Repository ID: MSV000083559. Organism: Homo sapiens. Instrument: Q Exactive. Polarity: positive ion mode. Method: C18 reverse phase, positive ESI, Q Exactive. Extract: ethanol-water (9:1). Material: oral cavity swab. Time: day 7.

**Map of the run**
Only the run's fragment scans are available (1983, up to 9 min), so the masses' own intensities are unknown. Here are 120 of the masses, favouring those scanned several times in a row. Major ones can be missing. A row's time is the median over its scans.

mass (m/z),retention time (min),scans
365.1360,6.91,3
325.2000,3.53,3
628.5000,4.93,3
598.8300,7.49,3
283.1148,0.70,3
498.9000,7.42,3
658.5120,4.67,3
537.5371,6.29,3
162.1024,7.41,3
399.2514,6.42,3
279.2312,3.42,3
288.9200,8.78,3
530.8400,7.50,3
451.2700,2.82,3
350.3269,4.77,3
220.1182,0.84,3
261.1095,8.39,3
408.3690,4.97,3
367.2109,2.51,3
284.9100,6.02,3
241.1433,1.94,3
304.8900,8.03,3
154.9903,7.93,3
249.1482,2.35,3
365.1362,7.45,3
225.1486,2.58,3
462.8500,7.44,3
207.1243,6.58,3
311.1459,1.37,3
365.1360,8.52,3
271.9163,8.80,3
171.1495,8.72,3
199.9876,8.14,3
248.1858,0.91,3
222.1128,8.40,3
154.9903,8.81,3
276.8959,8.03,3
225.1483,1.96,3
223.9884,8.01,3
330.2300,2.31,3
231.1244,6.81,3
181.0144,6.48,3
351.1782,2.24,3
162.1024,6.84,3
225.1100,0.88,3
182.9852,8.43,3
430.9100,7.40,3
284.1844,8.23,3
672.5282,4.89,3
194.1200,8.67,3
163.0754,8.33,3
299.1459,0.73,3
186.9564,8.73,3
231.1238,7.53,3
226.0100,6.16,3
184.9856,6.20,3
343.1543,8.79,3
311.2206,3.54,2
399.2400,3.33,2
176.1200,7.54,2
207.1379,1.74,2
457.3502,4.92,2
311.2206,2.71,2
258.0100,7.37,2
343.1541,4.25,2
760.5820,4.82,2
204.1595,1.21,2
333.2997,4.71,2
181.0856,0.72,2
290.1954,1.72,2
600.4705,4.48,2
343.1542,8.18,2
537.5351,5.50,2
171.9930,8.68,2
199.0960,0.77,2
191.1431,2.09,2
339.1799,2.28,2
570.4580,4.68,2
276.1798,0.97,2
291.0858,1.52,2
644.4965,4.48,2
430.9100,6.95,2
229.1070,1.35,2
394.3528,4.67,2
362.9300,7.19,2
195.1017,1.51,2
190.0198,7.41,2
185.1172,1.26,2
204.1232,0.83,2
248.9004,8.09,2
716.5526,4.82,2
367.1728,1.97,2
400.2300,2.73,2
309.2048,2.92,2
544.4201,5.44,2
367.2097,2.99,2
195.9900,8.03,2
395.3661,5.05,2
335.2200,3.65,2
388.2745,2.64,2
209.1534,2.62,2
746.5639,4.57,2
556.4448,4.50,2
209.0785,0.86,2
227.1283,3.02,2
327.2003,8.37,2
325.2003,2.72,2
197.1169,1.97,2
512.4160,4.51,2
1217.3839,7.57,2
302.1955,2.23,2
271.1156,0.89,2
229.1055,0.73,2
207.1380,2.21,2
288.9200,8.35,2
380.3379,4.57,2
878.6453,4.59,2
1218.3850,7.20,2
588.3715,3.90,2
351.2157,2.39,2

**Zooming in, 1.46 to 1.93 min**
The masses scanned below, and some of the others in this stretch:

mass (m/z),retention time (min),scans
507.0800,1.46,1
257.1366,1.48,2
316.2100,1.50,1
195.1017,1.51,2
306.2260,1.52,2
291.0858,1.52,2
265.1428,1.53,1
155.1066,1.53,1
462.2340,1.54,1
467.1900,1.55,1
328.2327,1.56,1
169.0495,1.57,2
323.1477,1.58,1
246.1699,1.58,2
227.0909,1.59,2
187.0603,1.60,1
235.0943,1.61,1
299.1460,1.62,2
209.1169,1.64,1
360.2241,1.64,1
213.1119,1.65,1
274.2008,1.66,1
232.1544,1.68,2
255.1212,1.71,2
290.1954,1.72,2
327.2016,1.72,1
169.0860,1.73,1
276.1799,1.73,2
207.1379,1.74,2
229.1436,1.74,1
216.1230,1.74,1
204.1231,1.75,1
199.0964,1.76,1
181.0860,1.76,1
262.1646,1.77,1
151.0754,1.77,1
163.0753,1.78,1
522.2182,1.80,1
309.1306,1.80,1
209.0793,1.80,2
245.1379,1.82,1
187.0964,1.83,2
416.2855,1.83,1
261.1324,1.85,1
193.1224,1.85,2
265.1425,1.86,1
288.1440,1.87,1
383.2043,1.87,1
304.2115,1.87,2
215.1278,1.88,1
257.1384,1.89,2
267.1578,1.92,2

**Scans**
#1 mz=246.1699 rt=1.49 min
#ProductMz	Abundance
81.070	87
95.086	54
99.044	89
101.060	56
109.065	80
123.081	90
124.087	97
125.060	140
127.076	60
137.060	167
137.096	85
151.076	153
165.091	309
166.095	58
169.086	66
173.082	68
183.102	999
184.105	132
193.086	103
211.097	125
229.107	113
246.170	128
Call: Tentative composition C12H24NO4+. (p = 0.88)

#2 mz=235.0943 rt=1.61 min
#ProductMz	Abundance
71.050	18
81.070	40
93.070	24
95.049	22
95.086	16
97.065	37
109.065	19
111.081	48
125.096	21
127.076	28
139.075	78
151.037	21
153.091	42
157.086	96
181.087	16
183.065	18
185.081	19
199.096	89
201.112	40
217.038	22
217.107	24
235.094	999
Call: Peaks explained: 199.096 C10H15O4+, 157.086 C8H13O3+, 139.075 C8H11O2+, 111.081 C7H11O+. C11H16NaO4+; most likely C11H16O4 as [M+Na]+. No structure assigned. (p = 0.80)

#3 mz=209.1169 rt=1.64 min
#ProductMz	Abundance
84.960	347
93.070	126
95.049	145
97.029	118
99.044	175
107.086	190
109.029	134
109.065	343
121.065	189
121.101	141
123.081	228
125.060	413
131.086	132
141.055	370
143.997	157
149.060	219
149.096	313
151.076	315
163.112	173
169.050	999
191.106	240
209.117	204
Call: Peaks explained: 151.076 C9H11O2+, 141.055 C7H9O3+, 125.060 C7H9O2+, 109.065 C7H9O+. Ion formula C12H17O3+; adduct and structure open. (p = 0.99)

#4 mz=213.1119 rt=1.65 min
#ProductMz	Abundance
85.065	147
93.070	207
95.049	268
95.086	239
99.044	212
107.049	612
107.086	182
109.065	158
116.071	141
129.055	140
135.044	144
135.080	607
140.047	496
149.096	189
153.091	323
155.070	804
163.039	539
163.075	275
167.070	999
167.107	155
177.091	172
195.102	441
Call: Ion formula C11H17O4+; adduct and structure open. A better scan would help confirm this. (p = 0.96)

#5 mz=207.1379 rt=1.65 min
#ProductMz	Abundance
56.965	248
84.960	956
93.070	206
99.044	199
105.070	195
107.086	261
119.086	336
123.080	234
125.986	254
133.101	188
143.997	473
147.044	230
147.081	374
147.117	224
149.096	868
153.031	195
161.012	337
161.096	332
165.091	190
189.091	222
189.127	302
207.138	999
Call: Fragments: 161.096 C11H13O+, 149.096 C10H13O+, 147.081 C10H11O+, 119.086 C9H11+. Ion formula C13H19O2+; adduct and structure open. (p = 1.00)

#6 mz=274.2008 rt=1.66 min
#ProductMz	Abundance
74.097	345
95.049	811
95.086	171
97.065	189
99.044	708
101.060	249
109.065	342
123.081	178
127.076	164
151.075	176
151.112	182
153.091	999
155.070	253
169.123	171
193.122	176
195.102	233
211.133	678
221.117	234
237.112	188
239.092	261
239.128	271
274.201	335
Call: Tentative composition C14H28NO4+. (p = 0.69)

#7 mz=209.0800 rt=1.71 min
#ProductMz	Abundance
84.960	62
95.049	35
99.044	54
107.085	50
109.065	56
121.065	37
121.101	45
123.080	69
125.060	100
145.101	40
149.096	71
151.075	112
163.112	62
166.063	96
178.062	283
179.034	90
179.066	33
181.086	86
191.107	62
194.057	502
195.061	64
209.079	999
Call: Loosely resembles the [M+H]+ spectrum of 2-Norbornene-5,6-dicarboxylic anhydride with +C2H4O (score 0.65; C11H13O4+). Tentative formulas, best first: C11H13O4+, score 0.70. Under C11H13O4+: assigned ions: 181.086 C10H13O3+, 179.034 C9H7O4+, 151.075 C9H11O2+, 125.060 C7H9O2+, 109.065 C7H9O+, 99.044 C5H7O2+. Precursor loses CO to 181.086.

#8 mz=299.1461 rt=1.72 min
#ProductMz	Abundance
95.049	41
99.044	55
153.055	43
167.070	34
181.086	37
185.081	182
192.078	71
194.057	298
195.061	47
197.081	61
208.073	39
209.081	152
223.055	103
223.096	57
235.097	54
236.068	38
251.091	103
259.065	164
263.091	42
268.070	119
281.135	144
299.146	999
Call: Tentative composition C13H24NaO6+. A better scan would help confirm this.

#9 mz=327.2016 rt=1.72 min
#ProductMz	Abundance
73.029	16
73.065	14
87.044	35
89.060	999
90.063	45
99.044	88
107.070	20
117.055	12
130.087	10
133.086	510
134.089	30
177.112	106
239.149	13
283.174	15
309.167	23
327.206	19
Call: Best structure, with high confidence: heptaethylene glycol, OCCOCCOCCOCCOCCOCCOCCO (C14H30O8, [M+H]+). (p = 0.99).
Ranked candidates for C14H30O8 [M+H]+: heptaethylene glycol, OCCOCCOCCOCCOCCOCCOCCO (99%); something else (1%)

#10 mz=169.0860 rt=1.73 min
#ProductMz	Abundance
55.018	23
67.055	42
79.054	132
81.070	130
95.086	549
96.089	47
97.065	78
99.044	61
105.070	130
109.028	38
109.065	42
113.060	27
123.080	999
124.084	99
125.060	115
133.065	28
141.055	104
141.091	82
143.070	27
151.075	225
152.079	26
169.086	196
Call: Ion formula C9H13O3+; adduct and structure open. (p = 1.00)

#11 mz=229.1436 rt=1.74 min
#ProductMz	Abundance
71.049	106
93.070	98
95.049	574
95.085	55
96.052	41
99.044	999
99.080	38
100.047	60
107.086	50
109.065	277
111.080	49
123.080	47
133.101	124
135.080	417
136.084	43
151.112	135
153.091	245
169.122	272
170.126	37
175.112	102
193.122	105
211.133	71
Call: C12H21O4+; most likely C12H20O4 as [M+H]+. No structure assigned. (p = 0.96)

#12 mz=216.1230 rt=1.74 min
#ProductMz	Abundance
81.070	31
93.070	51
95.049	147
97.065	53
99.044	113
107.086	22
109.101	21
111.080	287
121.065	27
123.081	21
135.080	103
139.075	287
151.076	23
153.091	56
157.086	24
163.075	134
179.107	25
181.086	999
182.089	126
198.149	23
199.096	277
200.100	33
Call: Assigned product ions: 199.096 C10H15O4+, 181.086 C10H13O3+, 139.075 C8H11O2+, 111.080 C7H11O+. C10H18NO4+; most likely C10H14O4 as [M+NH4]+. No structure assigned. (p = 0.97).
Ranked candidates for C10H14O4 [M+NH4]+: 1-(2-methyl-5-oxooxolan-2-yl)pentane-1,4-dione, CC(=O)CCC(=O)C1(C)CCC(=O)O1 (15%); 5-methyl-5-[(5-oxooxolan-2-yl)methyl]oxolan-2-one, CC1(CC2CCC(=O)O2)CCC(=O)O1 (3%); something else (82%)

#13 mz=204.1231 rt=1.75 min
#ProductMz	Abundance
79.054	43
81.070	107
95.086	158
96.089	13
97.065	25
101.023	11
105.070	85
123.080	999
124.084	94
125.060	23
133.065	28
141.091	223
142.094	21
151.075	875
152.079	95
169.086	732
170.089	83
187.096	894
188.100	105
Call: Peaks explained: 187.096 C9H15O4+, 151.075 C9H11O2+. Ion formula C9H18NO4+; adduct and structure open. (p = 1.00)

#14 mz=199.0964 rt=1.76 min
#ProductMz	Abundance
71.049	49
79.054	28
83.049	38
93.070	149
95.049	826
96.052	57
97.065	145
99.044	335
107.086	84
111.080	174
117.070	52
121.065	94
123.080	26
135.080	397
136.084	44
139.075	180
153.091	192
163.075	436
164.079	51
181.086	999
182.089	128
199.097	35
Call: Comes out with scan 12, and the two masses fit one molecule, C10H14O4, as [M+NH4]+ there and [M+H]+ here. The ion is then C10H15O4+.

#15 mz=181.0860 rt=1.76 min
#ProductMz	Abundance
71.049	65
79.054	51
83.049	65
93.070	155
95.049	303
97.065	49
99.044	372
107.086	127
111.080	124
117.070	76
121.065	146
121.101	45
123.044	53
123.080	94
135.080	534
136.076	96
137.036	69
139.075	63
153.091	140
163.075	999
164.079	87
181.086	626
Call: Appears at about the same time as scan 12, and together they fit one molecule, C10H14O4, as [M+NH4]+ there and [M+H-H2O]+ here. So this ion is probably C10H13O3+.

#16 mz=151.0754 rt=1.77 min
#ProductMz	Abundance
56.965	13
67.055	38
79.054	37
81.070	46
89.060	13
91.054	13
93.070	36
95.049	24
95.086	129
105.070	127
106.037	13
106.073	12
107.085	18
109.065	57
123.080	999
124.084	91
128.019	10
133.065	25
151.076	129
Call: Ion formula C9H11O2+; adduct and structure open. (p = 1.00)

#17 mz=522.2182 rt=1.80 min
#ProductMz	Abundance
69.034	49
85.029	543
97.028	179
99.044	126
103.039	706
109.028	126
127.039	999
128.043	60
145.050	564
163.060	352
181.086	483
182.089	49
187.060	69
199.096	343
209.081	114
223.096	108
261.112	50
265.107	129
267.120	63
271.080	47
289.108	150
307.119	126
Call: Peaks explained: 145.050 C6H9O4+, 127.039 C6H7O3+, 103.039 C4H7O3+. C22H36NO13+; most likely C22H32O13 as [M+NH4]+. No structure assigned. (p = 0.99)

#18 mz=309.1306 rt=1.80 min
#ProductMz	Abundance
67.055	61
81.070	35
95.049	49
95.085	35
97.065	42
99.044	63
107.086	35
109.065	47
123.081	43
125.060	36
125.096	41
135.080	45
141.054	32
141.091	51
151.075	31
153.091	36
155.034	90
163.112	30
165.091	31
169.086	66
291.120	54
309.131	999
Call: C14H22NaO6+; most likely C14H22O6 as [M+Na]+. No structure assigned. A better scan would help confirm this. (p = 0.91)

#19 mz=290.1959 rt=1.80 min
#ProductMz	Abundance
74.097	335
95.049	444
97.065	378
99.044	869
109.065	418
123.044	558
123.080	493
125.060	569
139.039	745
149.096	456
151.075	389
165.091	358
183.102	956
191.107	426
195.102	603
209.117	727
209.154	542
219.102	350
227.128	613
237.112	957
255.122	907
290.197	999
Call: Tentative composition C14H28NO5+. This ion alone may not settle the call. (p = 0.85)

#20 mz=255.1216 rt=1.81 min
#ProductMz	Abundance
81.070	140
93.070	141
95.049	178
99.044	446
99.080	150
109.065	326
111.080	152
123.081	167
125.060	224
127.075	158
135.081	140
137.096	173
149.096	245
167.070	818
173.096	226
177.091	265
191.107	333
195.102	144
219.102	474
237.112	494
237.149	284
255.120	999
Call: Tentative formulas, best first: C13H19O5+, score 0.89. If right, neutral C13H18O5, [M+H]+. Under C13H19O5+: assigned ions: 237.112 C13H17O4+, 219.102 C13H15O3+, 167.070 C9H11O3+, 99.044 C5H7O2+. Precursor loses H2O to 237.112, C2H4O2 to 195.102, CH2O2 + H2O to 191.107, C6H10O4 to 109.065.

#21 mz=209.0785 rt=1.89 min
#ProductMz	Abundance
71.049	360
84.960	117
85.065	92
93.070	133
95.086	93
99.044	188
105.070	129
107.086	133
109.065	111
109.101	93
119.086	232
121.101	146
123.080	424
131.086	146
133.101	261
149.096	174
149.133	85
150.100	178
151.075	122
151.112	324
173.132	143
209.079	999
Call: Low-mass fragments fit 109.101 C8H13+, 107.086 C8H11+, 95.086 C7H11+, 93.070 C7H9+, 71.049 C4H7O+.

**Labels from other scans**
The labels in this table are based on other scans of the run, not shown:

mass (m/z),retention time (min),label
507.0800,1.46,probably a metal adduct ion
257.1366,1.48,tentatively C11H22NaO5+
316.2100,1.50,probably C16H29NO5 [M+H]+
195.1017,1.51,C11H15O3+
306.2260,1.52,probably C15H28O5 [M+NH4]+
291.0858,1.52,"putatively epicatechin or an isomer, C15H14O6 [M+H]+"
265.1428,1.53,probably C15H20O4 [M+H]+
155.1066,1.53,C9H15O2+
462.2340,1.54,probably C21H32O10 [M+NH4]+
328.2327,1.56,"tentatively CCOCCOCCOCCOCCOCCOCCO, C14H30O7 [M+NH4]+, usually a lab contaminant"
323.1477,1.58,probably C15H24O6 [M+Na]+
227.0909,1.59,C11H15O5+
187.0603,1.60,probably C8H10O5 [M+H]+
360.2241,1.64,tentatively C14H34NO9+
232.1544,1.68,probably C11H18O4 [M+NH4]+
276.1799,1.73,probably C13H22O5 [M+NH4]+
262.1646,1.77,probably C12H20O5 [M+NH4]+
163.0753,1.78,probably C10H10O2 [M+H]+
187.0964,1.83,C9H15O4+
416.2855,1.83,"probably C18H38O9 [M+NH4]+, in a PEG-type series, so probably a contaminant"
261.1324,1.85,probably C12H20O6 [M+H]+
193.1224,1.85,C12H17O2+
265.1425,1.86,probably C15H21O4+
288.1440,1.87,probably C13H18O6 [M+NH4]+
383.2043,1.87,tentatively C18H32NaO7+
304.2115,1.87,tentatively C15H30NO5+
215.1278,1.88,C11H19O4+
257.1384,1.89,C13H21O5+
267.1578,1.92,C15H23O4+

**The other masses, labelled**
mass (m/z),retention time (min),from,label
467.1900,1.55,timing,probably [M+Na]+ of the molecule that gives 462.2340 (C21H32O10)
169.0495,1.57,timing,probably [M+H-H2O]+ of the molecule that gives 187.0603 (C8H10O5)
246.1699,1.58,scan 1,tentatively C12H24NO4+
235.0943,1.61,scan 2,probably C11H16O4 [M+Na]+
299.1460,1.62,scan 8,tentatively C13H24NaO6+
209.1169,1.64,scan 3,C12H17O3+
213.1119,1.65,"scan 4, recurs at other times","probably C11H17O4+ (perhaps background, or a peak's tail)"
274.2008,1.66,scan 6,tentatively C14H28NO4+
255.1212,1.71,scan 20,unknown
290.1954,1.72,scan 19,tentatively C14H28NO5+
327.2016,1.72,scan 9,"heptaethylene glycol, C14H30O8 [M+H]+, usually a lab contaminant"
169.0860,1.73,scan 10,C9H13O3+
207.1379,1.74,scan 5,C13H19O2+
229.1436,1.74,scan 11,probably C12H20O4 [M+H]+
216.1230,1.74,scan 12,probably C10H14O4 [M+NH4]+
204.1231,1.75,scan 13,C9H18NO4+
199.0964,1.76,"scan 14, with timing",probably [M+H]+ of the molecule that gives 216.1230 (C10H14O4)
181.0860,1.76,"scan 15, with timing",probably [M+H-H2O]+ of the molecule that gives 216.1230 (C10H14O4)
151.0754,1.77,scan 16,C9H11O2+
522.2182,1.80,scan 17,probably C22H32O13 [M+NH4]+
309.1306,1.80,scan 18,probably C14H22O6 [M+Na]+
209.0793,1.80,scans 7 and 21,unknown
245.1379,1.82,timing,probably [M+H]+ of the molecule that gives 262.1646 (C12H20O5)

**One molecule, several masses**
- At 1.54 min, 2 masses probably come from one molecule, C21H32O10: 462.2340 [M+NH4]+ and 467.1900 [M+Na]+.
- At 1.60 min, 2 masses probably come from one molecule, C8H10O5: 187.0603 [M+H]+ and 169.0495 [M+H-H2O]+.
- At 1.74 min, 3 masses probably come from one molecule, C10H14O4: 216.1230 [M+NH4]+, 199.0964 [M+H]+ and 181.0860 [M+H-H2O]+.
- At 1.77 min, 2 masses probably come from one molecule, C12H20O5: 262.1646 [M+NH4]+ and 245.1379 [M+H]+.